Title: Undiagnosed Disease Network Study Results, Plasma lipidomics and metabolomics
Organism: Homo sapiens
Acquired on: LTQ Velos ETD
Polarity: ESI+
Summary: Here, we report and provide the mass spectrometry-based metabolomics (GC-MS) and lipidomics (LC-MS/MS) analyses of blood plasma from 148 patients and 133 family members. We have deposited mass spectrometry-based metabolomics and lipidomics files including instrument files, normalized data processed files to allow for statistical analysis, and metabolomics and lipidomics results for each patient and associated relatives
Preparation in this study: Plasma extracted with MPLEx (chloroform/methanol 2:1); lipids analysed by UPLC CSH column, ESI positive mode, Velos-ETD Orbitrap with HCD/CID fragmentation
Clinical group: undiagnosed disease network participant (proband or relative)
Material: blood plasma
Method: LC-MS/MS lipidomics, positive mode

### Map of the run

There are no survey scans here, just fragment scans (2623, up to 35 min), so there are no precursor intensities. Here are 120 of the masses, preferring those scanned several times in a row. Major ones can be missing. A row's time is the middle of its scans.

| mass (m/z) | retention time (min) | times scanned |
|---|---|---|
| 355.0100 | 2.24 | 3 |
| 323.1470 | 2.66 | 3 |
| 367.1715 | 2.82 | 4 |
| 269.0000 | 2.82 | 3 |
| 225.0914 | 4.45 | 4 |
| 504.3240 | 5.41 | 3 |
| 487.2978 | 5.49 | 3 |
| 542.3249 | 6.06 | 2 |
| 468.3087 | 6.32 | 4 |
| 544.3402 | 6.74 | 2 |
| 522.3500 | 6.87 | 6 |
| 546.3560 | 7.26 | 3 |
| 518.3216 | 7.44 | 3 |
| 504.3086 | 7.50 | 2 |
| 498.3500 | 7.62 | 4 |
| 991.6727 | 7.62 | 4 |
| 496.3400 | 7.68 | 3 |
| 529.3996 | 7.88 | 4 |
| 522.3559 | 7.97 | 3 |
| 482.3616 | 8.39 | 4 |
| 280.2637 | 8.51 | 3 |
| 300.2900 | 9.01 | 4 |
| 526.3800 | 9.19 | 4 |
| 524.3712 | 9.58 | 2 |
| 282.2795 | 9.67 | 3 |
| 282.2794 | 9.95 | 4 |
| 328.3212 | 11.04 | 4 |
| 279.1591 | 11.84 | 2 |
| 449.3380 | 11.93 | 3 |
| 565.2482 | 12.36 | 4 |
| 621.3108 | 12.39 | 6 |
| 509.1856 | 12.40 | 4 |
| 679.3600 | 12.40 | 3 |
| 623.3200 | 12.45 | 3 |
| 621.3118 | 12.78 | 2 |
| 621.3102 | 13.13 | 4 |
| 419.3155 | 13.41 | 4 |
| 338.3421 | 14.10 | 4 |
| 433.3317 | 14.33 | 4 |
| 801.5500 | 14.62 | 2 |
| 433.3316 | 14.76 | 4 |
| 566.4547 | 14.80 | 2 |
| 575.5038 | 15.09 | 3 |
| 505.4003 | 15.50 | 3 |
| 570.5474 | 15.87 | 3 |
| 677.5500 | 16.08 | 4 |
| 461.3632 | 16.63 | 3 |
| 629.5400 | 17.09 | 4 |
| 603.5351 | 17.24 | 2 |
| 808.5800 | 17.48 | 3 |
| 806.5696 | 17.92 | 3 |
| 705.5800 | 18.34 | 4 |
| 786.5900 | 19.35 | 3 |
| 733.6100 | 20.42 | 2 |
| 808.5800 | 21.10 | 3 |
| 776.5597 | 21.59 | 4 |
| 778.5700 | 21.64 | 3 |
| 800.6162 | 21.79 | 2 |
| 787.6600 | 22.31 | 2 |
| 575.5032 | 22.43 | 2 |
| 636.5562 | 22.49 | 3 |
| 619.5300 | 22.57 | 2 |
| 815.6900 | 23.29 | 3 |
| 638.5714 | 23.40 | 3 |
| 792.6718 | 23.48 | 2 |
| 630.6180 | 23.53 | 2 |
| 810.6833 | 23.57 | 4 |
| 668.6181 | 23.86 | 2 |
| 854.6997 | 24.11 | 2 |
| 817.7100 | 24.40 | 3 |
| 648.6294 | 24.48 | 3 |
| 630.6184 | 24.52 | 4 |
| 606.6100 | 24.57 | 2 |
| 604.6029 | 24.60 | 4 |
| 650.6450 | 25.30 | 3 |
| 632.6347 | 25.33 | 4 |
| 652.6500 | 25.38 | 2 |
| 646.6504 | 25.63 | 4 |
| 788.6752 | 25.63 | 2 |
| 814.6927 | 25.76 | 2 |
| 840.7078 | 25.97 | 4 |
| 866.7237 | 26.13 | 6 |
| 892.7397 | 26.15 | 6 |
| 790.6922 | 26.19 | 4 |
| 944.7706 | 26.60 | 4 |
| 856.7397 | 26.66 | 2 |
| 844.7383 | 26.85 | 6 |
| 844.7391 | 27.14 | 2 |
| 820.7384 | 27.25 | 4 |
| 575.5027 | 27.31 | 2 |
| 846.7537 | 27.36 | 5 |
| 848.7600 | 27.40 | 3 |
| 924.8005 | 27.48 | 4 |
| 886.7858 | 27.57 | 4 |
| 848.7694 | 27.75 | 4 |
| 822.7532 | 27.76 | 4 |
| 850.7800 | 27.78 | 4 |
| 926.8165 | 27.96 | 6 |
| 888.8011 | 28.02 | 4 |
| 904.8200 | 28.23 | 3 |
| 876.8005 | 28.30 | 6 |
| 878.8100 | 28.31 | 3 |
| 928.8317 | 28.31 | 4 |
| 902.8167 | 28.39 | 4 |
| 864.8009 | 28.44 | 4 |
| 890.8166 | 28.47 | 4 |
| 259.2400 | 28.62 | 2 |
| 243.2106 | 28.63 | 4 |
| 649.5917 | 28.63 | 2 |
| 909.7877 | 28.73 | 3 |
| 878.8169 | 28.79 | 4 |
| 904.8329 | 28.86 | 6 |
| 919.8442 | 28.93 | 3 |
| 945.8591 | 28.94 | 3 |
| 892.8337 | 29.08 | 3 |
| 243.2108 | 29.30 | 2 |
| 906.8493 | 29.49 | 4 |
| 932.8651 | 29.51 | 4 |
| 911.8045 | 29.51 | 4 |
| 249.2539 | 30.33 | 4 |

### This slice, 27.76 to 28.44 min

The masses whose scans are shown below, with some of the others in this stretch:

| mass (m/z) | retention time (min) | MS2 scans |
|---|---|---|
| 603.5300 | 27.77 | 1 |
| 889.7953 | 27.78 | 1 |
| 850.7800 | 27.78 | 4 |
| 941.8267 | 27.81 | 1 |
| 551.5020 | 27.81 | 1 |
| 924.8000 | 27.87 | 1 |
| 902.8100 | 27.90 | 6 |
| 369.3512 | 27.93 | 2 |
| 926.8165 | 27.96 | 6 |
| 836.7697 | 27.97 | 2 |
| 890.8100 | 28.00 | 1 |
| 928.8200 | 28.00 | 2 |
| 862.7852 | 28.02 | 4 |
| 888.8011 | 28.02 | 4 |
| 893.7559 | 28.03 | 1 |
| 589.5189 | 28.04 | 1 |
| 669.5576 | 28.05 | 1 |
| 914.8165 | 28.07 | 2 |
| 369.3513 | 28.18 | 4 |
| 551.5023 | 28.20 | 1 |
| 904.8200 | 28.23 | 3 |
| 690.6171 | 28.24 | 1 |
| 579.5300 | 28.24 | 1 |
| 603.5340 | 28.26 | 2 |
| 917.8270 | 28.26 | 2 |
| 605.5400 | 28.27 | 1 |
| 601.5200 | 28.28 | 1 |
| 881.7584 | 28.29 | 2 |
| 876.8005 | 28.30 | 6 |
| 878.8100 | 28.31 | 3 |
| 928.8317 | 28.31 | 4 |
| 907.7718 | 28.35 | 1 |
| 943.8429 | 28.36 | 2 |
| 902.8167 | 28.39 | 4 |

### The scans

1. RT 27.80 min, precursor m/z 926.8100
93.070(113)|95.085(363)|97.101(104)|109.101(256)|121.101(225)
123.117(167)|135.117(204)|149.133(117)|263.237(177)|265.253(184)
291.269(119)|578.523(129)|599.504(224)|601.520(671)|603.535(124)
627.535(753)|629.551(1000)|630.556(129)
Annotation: Ion formula probably C59H106NO6+.

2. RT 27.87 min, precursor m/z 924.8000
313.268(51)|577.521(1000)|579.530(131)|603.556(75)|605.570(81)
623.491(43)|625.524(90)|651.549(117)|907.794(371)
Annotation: Likely formula C59H102O6 ([M+NH4]+, ion C59H106NO6+). (p = 0.92). Class: Glycerolipids. This scan alone may not settle the call.
Peaks:
603.556 C36H75O6+
577.521 C37H69O4+

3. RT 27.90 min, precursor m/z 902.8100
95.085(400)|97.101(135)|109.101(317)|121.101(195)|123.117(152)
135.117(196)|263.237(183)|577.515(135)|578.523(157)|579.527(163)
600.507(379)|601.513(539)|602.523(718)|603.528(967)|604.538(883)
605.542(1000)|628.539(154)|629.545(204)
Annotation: Ion formula C57H106NO6+; adduct and structure open. What was isolated is the M+2 isotope of that ion.

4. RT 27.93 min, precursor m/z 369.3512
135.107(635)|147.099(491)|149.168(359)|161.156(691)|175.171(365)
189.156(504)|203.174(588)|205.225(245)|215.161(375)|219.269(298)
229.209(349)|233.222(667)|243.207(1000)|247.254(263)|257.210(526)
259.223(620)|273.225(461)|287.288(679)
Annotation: Ion formula probably C27H45+. This scan alone may not settle the call. Much of the strong signal is not assigned to this ion.

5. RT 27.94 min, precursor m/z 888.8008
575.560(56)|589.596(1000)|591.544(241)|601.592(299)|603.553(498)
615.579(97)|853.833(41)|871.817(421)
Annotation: Ion formula probably C56H106NO6+. This scan alone may not settle the call.

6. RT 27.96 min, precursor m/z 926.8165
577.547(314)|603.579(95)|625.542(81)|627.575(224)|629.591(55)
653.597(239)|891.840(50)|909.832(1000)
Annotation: Ion formula probably C59H108NO6+. Much of the strong signal is not assigned to this ion.

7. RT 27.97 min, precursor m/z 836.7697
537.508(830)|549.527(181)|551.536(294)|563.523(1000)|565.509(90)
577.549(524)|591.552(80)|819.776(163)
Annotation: Ion formula probably C52H102NO6+. This scan alone may not settle the call.

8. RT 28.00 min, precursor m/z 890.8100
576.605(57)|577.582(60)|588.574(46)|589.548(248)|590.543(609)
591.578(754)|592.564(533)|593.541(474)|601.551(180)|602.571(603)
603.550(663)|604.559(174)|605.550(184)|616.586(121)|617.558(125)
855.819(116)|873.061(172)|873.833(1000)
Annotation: Ion formula probably C56H106NO6+. What was isolated is the M+2 isotope of that ion.

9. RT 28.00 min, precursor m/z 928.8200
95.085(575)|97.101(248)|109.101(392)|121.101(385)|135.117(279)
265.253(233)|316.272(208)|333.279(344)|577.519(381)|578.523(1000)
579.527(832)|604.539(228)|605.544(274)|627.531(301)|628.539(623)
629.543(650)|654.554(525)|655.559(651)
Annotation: Ion formula C59H108NO6+; adduct and structure open. What was isolated is the M+2 isotope of that ion.

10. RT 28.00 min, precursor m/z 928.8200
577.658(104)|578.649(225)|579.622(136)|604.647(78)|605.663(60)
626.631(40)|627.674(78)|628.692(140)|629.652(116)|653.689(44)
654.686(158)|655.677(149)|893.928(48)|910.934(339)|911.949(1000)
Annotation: Ion formula probably C59H108NO6+. What was isolated is the M+2 isotope of that ion.

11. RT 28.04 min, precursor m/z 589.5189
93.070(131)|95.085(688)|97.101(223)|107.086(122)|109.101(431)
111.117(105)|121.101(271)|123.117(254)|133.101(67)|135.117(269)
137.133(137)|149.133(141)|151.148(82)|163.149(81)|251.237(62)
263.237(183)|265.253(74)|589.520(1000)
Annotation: Ion formula C38H69O4+; adduct and structure open. (p = 0.99). Class: Glycerolipids.
Peaks:
589.520 C38H69O4+ (precursor)
265.253 C18H33O+
263.237 C18H31O+
251.237 C17H31O+
163.149 C12H19+
151.148 C11H19+
149.133 C11H17+
137.133 C10H17+
135.117 C10H15+
133.101 C10H13+
123.117 C9H15+
121.101 C9H13+
111.117 C8H15+
109.101 C8H13+
107.086 C8H11+
97.101 C7H13+
95.085 C7H11+
93.070 C7H9+

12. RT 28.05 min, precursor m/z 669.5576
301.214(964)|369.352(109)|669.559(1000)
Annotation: Tentatively the lipid CE 18:3 (C45H74O2, [M+Na]+). (p = 0.55).
Peaks:
669.559 C45H74NaO2+ (precursor)
369.352 C27H45+
301.214 C18H30NaO2+

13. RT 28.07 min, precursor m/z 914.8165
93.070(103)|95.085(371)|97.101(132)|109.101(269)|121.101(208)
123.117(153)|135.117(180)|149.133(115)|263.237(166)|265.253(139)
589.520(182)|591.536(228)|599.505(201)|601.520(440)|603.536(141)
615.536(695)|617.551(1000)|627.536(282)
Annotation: triacylglycerol; TG 55:4; C58H104O6; [M+NH4]+. Only the total of carbons and double bonds is known.
Peaks:
627.536 C41H71O4+
617.551 C40H73O4+
615.536 C40H71O4+
603.536 C39H71O4+
601.520 C39H69O4+
599.505 C39H67O4+
591.536 C38H71O4+
589.520 C38H69O4+
265.253 C18H33O+
263.237 C18H31O+
149.133 C11H17+
135.117 C10H15+
123.117 C9H15+
121.101 C9H13+
109.101 C8H13+
97.101 C7H13+
95.085 C7H11+
93.070 C7H9+

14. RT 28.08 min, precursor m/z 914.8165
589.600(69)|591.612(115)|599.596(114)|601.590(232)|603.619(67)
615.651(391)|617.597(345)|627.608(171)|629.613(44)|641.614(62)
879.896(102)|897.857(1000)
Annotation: Ion formula probably C58H108NO6+.

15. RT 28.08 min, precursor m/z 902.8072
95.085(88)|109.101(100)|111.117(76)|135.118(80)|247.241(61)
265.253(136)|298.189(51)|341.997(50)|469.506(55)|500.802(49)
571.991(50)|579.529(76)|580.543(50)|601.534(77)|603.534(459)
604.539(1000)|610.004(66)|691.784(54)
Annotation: Ion formula C57H106NO6+; adduct and structure open. What was isolated is the M+2 isotope of that ion.

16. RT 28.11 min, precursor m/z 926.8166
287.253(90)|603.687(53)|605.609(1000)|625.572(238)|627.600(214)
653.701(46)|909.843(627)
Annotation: Ion formula C59H108NO6+; adduct and structure open. This scan alone may not settle the call.

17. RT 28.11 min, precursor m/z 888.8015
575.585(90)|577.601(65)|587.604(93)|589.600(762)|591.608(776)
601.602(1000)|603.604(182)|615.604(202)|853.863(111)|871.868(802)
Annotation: Ion formula probably C56H106NO6+.

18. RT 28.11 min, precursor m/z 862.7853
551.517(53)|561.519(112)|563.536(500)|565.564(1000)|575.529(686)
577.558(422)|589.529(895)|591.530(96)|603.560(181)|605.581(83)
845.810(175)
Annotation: Ion formula C54H104NO6+; adduct and structure open. (p = 1.00). Class: Glycerolipids.
Peaks:
603.560 C39H73NO3+•
577.558 C38H73O3+
575.529 C37H69NO3+•

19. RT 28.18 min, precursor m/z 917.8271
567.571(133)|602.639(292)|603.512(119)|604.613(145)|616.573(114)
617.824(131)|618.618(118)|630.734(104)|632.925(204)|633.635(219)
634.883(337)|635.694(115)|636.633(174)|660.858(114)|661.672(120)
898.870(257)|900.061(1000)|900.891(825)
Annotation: Ion formula probably C57H109N2O6+. This scan alone may not settle the call.

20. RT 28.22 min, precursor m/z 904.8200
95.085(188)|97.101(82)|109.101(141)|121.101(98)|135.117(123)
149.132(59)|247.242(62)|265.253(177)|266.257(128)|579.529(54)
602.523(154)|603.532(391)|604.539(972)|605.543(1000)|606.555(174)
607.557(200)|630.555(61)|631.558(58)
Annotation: Ion formula probably C57H108NO6+. What was isolated is the M+2 isotope of that ion.

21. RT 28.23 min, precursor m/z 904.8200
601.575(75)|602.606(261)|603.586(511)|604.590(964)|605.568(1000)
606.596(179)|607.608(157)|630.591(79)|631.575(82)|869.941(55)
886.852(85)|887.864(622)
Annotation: Ion formula probably C57H108NO6+. What was isolated is the M+2 isotope of that ion.

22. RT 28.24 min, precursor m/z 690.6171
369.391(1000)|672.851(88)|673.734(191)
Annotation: Ion formula probably C47H80NO2+. This scan alone may not settle the call. Much of the strong signal is not assigned to this ion.

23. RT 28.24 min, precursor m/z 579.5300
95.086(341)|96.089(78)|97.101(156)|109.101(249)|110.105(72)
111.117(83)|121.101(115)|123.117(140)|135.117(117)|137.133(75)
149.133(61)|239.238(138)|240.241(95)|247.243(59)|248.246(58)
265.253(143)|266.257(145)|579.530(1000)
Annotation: Small ions: 149.133 C11H17+, 137.133 C10H17+, 135.117 C10H15+, 123.117 C9H15+, 121.101 C9H13+, 111.117 C8H15+, 109.101 C8H13+, 97.101 C7H13+, 95.086 C7H11+. No formula scored well. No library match.

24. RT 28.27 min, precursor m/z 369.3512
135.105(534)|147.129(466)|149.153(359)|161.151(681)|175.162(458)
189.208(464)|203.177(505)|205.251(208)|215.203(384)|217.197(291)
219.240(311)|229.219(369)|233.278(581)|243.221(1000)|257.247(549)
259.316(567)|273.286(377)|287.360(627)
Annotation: Ion formula C27H45+; adduct and structure open. This scan alone may not settle the call. Much of the strong signal is not assigned to this ion.

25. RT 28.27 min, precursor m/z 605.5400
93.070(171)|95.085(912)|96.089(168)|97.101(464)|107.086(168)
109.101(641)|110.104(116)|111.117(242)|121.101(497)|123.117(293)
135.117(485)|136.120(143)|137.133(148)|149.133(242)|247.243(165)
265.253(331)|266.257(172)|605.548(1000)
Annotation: Small ions: 149.133 C11H17+, 137.133 C10H17+, 135.117 C10H15+, 123.117 C9H15+, 121.101 C9H13+, 111.117 C8H15+, 109.101 C8H13+, 107.086 C8H11+, 97.101 C7H13+, 95.085 C7H11+, 93.070 C7H9+. Candidate ion formulas, none certain: C41H69N2O+, score 0.39. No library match.

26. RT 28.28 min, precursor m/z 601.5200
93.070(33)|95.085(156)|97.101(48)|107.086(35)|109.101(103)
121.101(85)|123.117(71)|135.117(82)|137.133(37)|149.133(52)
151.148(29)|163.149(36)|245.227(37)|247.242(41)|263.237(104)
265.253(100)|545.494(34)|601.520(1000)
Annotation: Likely formula C39H70O5 ([M+H-H2O]+, ion C39H69O4+). (p = 0.85).
Peaks:
601.520 C39H69O4+ (precursor)
545.494 C36H65O3+ (C3H4O lost)
265.253 C18H33O+
263.237 C18H31O+
247.242 C18H31+
245.227 C18H29+
163.149 C12H19+
151.148 C11H19+
149.133 C11H17+
137.133 C10H17+
135.117 C10H15+
123.117 C9H15+
121.101 C9H13+
109.101 C8H13+
107.086 C8H11+
97.101 C7H13+
95.085 C7H11+
93.070 C7H9+

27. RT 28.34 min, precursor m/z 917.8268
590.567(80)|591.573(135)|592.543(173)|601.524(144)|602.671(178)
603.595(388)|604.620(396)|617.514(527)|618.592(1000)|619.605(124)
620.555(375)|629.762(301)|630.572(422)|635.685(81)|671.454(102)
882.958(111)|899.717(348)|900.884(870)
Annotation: Ion formula probably C57H109N2O6+. This ion alone may not settle the call. (p = 0.81).
Peaks:
635.685 C42H87N2O+
630.572 C40H74N2O3+•
619.605 C41H79O3+
617.514 C39H69O5+
591.573 C39H75O3+

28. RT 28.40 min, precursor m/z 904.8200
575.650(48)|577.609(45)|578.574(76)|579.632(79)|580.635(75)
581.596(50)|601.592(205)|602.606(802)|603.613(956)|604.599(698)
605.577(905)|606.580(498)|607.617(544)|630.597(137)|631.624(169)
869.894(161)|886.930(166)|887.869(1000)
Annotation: Ion formula probably C57H108NO6+. What was isolated is the M+2 isotope of that ion.

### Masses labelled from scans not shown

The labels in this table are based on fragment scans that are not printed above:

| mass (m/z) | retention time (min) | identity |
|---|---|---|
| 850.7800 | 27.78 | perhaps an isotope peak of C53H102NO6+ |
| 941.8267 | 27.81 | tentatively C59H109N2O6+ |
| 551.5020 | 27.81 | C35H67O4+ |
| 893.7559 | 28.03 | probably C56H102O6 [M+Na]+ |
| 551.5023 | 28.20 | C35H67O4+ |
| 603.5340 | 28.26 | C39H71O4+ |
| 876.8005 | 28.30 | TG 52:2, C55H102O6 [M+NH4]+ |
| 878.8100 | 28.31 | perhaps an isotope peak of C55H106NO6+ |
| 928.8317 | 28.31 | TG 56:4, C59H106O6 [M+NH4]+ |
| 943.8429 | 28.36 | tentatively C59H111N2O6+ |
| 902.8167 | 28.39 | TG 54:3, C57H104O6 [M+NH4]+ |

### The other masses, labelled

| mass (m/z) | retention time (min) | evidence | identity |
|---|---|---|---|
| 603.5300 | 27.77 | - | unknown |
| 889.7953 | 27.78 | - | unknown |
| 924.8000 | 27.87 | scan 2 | probably C59H102O6 [M+NH4]+ |
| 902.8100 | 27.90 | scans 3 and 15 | perhaps an isotope peak of C57H106NO6+ |
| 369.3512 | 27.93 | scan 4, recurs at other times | tentatively C27H45+ (the spectrum may be mixed) (perhaps background, or a peak's tail) |
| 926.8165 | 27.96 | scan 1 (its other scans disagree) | perhaps an isotope peak of C59H106NO6+ |
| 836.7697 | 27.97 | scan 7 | tentatively C52H102NO6+ |
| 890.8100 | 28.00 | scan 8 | perhaps an isotope peak of C56H106NO6+ |
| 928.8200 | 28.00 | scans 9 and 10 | perhaps an isotope peak of C59H108NO6+ |
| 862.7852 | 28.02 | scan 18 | C54H104NO6+ |
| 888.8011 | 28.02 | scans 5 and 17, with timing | probably [M+NH4]+ of the molecule that gives 893.7559 (C56H102O6) |
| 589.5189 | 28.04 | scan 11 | C38H69O4+ |
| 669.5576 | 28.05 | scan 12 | tentatively CE 18:3, C45H74O2 [M+Na]+ |
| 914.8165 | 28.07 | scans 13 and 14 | TG 55:4, C58H104O6 [M+NH4]+ |
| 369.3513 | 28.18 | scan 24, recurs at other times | probably C27H45+ (the spectrum may be mixed) (perhaps background, or a peak's tail) |
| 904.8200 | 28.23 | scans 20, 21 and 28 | perhaps an isotope peak of C57H108NO6+ |
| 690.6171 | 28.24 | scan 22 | tentatively C47H80NO2+ (the spectrum may be mixed) |
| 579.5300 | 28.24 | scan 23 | unknown |
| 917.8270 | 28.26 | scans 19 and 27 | tentatively C57H109N2O6+ |
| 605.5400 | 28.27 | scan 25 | unknown |
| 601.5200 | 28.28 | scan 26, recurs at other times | probably C39H70O5 [M+H-H2O]+ (perhaps background, or a peak's tail) |
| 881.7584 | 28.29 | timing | probably [M+Na]+ of the molecule that gives 876.8005 (TG 52:2) |
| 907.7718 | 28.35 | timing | probably [M+Na]+ of the molecule that gives 902.8167 (TG 54:3) |

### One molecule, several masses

- At 28.03 min, 2 masses probably come from one molecule, C56H102O6: 893.7559 [M+Na]+ and 888.8011 [M+NH4]+.
- At 28.30 min, 2 masses probably come from one molecule, TG 52:2 (C55H102O6): 876.8005 [M+NH4]+ and 881.7584 [M+Na]+.
- At 28.39 min, 2 masses probably come from one molecule, TG 54:3 (C57H104O6): 902.8167 [M+NH4]+ and 907.7718 [M+Na]+.